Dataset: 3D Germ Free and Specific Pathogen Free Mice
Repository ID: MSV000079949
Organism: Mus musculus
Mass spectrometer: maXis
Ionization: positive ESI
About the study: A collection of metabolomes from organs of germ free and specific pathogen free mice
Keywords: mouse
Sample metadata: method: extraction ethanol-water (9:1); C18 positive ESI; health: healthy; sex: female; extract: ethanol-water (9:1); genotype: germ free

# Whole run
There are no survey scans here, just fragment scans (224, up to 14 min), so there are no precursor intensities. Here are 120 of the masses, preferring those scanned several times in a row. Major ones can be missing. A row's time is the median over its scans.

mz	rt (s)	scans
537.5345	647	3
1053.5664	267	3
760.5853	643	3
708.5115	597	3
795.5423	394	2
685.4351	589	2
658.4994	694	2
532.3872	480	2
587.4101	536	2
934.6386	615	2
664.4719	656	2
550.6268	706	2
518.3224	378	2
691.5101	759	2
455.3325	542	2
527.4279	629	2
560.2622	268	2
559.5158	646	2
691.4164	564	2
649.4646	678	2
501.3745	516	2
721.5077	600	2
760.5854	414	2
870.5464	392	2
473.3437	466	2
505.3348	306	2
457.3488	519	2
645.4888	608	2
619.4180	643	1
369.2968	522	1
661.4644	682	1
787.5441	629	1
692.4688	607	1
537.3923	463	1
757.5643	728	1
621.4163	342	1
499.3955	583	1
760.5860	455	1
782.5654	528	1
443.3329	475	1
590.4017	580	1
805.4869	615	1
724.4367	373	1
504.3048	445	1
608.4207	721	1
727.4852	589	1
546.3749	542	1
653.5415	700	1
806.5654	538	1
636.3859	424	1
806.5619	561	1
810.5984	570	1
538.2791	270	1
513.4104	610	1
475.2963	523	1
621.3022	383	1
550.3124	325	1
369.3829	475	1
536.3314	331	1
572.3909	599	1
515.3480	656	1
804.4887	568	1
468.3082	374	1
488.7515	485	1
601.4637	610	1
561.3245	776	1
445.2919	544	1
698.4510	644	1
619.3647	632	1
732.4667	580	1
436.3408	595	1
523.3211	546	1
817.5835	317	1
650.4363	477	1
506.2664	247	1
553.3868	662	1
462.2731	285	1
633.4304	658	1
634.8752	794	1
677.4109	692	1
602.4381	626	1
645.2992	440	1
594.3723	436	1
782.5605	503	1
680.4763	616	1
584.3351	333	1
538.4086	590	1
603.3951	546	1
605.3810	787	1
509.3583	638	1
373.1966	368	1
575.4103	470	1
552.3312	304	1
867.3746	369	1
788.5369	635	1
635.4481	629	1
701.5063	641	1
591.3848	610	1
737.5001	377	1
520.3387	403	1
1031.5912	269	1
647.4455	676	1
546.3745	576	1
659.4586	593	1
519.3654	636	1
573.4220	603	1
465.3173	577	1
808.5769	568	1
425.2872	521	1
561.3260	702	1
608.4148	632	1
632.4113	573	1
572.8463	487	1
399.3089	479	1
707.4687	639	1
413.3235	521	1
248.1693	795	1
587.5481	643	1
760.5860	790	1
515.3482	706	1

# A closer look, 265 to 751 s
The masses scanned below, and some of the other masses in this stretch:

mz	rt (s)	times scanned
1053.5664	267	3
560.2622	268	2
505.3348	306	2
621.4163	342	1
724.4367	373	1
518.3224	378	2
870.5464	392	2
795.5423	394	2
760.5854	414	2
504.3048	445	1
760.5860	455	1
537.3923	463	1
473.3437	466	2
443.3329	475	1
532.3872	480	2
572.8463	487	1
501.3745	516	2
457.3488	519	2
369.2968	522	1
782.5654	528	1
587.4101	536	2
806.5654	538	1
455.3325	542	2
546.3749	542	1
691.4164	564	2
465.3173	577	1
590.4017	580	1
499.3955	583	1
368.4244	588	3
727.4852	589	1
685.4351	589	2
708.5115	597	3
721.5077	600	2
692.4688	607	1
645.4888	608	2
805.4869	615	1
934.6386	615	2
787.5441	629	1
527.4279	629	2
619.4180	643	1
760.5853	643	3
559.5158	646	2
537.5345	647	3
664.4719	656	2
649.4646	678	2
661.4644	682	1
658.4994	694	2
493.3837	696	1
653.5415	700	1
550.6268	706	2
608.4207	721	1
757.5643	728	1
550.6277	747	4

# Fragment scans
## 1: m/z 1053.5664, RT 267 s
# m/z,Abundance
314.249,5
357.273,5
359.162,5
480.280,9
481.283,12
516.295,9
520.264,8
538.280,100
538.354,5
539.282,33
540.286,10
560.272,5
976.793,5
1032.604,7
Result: Ion formula C52H90N2NaO14S2+; adduct and structure open. This scan alone may not settle the call. Much of the strong signal is not assigned to this ion.

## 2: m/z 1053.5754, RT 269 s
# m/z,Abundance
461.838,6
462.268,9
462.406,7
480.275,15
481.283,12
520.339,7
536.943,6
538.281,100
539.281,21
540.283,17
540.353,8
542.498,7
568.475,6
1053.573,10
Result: Ion formula probably C52H90N2NaO14S2+. Much of the strong signal is not assigned to this ion.

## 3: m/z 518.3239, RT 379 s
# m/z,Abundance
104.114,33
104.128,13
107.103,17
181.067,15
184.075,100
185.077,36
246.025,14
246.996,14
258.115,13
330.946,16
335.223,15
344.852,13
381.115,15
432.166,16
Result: Ion formula probably C26H49NO7P+.

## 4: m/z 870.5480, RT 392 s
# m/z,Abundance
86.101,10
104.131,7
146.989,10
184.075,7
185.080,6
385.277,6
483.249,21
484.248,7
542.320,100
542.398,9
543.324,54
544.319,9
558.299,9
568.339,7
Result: Ion formula probably C46H81NO12P+.
Peak assignments:
  568.339 = C30H51NO7P+
  542.398 = C30H57NO5P+
  484.248 = C24H39NO7P+
  483.249 = C25H40O7P+
  185.080 = C9H13O4+
  184.075 = C12H10NO+

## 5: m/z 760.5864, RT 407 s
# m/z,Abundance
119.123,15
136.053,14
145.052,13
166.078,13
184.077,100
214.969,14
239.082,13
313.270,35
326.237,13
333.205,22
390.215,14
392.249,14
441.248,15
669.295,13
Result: Probably PC 34:1, C42H82NO8P, as [M+H]+.

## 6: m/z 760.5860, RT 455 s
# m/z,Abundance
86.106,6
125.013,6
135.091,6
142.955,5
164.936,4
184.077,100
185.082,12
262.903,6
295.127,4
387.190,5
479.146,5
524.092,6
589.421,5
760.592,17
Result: Probably PC 34:1, C42H82NO8P, as [M+H]+.
Peak assignments:
  760.592 = precursor
  589.421 = C32H62O7P+
  184.077 = C12H10NO+

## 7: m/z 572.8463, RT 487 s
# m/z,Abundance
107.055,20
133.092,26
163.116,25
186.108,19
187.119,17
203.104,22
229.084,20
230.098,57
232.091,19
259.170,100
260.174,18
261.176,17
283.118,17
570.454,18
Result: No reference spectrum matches. Formula: undetermined.

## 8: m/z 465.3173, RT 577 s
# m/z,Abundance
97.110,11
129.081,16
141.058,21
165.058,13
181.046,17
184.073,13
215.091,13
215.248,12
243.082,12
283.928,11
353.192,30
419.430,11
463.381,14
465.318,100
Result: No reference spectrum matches. Formula: undetermined.

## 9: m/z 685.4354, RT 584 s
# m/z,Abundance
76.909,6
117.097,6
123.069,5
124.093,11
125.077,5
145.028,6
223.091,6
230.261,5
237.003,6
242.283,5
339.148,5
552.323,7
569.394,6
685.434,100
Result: Ion formula C42H63NaO4P+; adduct and structure open. Another ion of the same compound would help confirm this.

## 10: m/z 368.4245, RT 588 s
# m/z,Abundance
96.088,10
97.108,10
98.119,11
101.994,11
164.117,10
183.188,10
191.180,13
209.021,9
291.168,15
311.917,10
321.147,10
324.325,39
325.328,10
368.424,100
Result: Ion formula probably C25H54N+. This scan alone may not settle the call. Much of the strong signal is not assigned to this ion.

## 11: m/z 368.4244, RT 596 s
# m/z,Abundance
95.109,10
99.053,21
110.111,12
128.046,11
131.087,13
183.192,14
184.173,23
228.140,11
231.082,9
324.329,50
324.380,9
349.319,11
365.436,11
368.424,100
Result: Ion formula probably C25H54N+. This scan alone may not settle the call. Much of the strong signal is not assigned to this ion.

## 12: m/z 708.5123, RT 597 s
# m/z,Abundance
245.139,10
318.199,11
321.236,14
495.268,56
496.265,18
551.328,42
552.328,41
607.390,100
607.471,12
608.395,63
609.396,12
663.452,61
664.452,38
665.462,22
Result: Ion formula probably C49H67NNaO+. This scan alone may not settle the call.
Peak assignments:
  664.452 = C46H59NNaO+ (loss of C3H8)
  663.452 = C47H60NaO+ (loss of C2H7N)
  607.471 = C41H62NNaO+•
  607.390 = C43H52NaO+
  551.328 = C39H44NaO+
  495.268 = C35H36NaO+
  318.199 = C23H26O+•

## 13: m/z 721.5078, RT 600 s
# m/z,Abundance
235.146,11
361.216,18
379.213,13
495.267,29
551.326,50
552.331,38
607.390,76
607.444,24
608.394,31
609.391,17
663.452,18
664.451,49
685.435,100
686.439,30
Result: Ion formula probably C44H70N2O4P+. Another ion of the same compound would help confirm this.
Peak assignments:
  664.451 = C41H63NO4P+ (loss of C3H7N)
  663.452 = C42H64O4P+ (loss of C2H6N2)
  609.391 = C37H56NO4P+•
  607.390 = C38H56O4P+
  551.326 = C34H48O4P+
  495.267 = C30H40O4P+
  379.213 = C20H32N2O3P+
  235.146 = C11H24O3P+

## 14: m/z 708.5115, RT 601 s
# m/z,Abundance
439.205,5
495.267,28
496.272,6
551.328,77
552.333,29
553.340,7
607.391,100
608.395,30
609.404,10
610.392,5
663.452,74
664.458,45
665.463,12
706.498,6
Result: Ion formula probably C49H67NNaO+. This scan alone may not settle the call.
Peak assignments:
  664.458 = C47H61NaO+•
  663.452 = C47H60NaO+ (loss of C2H7N)
  609.404 = C43H54NaO+ (loss of C6H13N)
  607.391 = C43H52NaO+
  551.328 = C39H44NaO+
  495.267 = C35H36NaO+
  439.205 = C31H28NaO+

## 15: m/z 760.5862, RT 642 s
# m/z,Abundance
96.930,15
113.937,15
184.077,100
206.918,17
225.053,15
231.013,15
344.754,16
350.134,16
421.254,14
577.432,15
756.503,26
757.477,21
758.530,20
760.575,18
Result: Ion formula probably C42H83NO8P+.

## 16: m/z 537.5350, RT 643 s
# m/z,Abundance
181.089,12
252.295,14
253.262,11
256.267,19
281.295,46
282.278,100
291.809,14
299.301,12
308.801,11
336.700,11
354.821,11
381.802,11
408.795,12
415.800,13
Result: Ion formula probably C34H69N2O2+.

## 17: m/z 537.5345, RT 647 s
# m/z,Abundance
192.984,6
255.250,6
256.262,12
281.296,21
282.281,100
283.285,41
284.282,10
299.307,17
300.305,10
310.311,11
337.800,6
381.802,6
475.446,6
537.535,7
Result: Ion formula probably C34H69N2O2+.
Peak assignments:
  537.535 = precursor
  310.311 = C20H40NO+
  299.307 = C18H39N2O+
  282.281 = C18H36NO+
  281.296 = C18H37N2+
Candidates for C34H68N2O2 [M+H]+, with the chance of each:
  N-[2-(hexadecanoylamino)ethyl]hexadecanamide, CCCCCCCCCCCCCCCC(=O)NCCNC(=O)CCCCCCCCCCCCCCC: 29%
  2-hexyl-N-[2-(2-hexyldecanoylamino)ethyl]decanamide, CCCCCCCCC(CCCCCC)C(=O)NCCNC(=O)C(CCCCCC)CCCCCCCC: 3%
  other: 68%

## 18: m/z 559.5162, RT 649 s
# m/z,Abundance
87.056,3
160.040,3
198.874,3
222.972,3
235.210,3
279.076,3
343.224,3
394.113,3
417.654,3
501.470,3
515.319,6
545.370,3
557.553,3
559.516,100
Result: Ion formula probably C34H68N2NaO2+. Another ion of the same compound would help confirm this.

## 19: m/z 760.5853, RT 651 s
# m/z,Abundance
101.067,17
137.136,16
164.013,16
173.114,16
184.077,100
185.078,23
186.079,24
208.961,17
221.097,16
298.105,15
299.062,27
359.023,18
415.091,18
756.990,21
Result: Probably PC 34:1, C42H82NO8P, as [M+H]+. Much of the strong signal is not assigned to this ion.

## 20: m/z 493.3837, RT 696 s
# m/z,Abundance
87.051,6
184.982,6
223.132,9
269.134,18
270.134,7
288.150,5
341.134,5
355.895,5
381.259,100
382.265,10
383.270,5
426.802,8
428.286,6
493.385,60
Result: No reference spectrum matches. Candidate ion formulas, none certain: C25H53N2O7+ 0.20.

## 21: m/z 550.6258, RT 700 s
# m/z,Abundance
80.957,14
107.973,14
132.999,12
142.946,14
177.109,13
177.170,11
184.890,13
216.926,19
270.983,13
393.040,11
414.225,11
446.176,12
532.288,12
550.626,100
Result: Ion formula probably C38H80N+. This scan alone may not settle the call. Much of the strong signal is not assigned to this ion.

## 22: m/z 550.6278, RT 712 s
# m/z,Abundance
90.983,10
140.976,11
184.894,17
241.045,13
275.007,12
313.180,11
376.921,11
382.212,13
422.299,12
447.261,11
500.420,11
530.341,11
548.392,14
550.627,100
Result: Ion formula probably C38H80N+. Much of the strong signal is not assigned to this ion.

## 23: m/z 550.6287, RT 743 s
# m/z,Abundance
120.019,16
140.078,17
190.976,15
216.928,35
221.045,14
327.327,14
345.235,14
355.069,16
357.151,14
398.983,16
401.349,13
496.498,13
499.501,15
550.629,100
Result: Ion formula probably C38H80N+. This scan alone may not settle the call. Much of the strong signal is not assigned to this ion.

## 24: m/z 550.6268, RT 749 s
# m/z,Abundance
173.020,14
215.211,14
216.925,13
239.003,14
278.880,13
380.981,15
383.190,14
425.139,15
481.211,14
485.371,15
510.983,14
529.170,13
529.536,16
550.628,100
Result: Ion formula probably C38H80N+. Much of the strong signal is not assigned to this ion.

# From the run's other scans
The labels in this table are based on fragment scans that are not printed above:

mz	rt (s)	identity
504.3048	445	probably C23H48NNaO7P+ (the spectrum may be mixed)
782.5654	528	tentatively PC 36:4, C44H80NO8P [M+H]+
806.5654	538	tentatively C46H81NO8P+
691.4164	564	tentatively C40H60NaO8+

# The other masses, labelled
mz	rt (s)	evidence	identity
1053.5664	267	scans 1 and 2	probably C52H90N2NaO14S2+ (the spectrum may be mixed)
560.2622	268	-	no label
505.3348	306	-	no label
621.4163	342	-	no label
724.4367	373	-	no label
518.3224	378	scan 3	tentatively C26H49NO7P+
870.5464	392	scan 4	tentatively C46H81NO12P+
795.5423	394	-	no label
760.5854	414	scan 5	likely PC 34:1, C42H82NO8P [M+H]+
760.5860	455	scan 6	likely PC 34:1, C42H82NO8P [M+H]+
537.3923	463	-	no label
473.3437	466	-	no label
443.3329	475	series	likely an ethoxylated polymer, one of a series 44.026 Da apart in neutral mass
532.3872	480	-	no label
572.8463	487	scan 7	no label
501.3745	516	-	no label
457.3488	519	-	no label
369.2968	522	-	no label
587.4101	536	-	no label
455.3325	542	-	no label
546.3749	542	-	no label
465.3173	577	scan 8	no label
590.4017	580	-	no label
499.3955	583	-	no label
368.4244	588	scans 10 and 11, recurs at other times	tentatively C25H54N+ (the spectrum may be mixed) (perhaps background, or a peak's tail)
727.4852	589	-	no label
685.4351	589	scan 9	probably C42H63NaO4P+
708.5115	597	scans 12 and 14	tentatively C49H67NNaO+
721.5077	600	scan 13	tentatively C44H70N2O4P+
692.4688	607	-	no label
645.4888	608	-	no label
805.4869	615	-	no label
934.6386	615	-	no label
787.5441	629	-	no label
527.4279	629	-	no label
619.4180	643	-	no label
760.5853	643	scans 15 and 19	likely PC 34:1, C42H82NO8P [M+H]+ (the spectrum may be mixed)
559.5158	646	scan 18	tentatively C34H68N2NaO2+
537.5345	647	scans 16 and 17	tentatively C34H69N2O2+
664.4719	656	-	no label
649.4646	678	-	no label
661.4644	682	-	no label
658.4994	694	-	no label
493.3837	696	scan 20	no label
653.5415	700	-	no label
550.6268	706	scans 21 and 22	tentatively C38H80N+ (the spectrum may be mixed)
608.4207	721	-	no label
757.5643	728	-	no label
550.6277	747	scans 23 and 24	tentatively C38H80N+ (the spectrum may be mixed)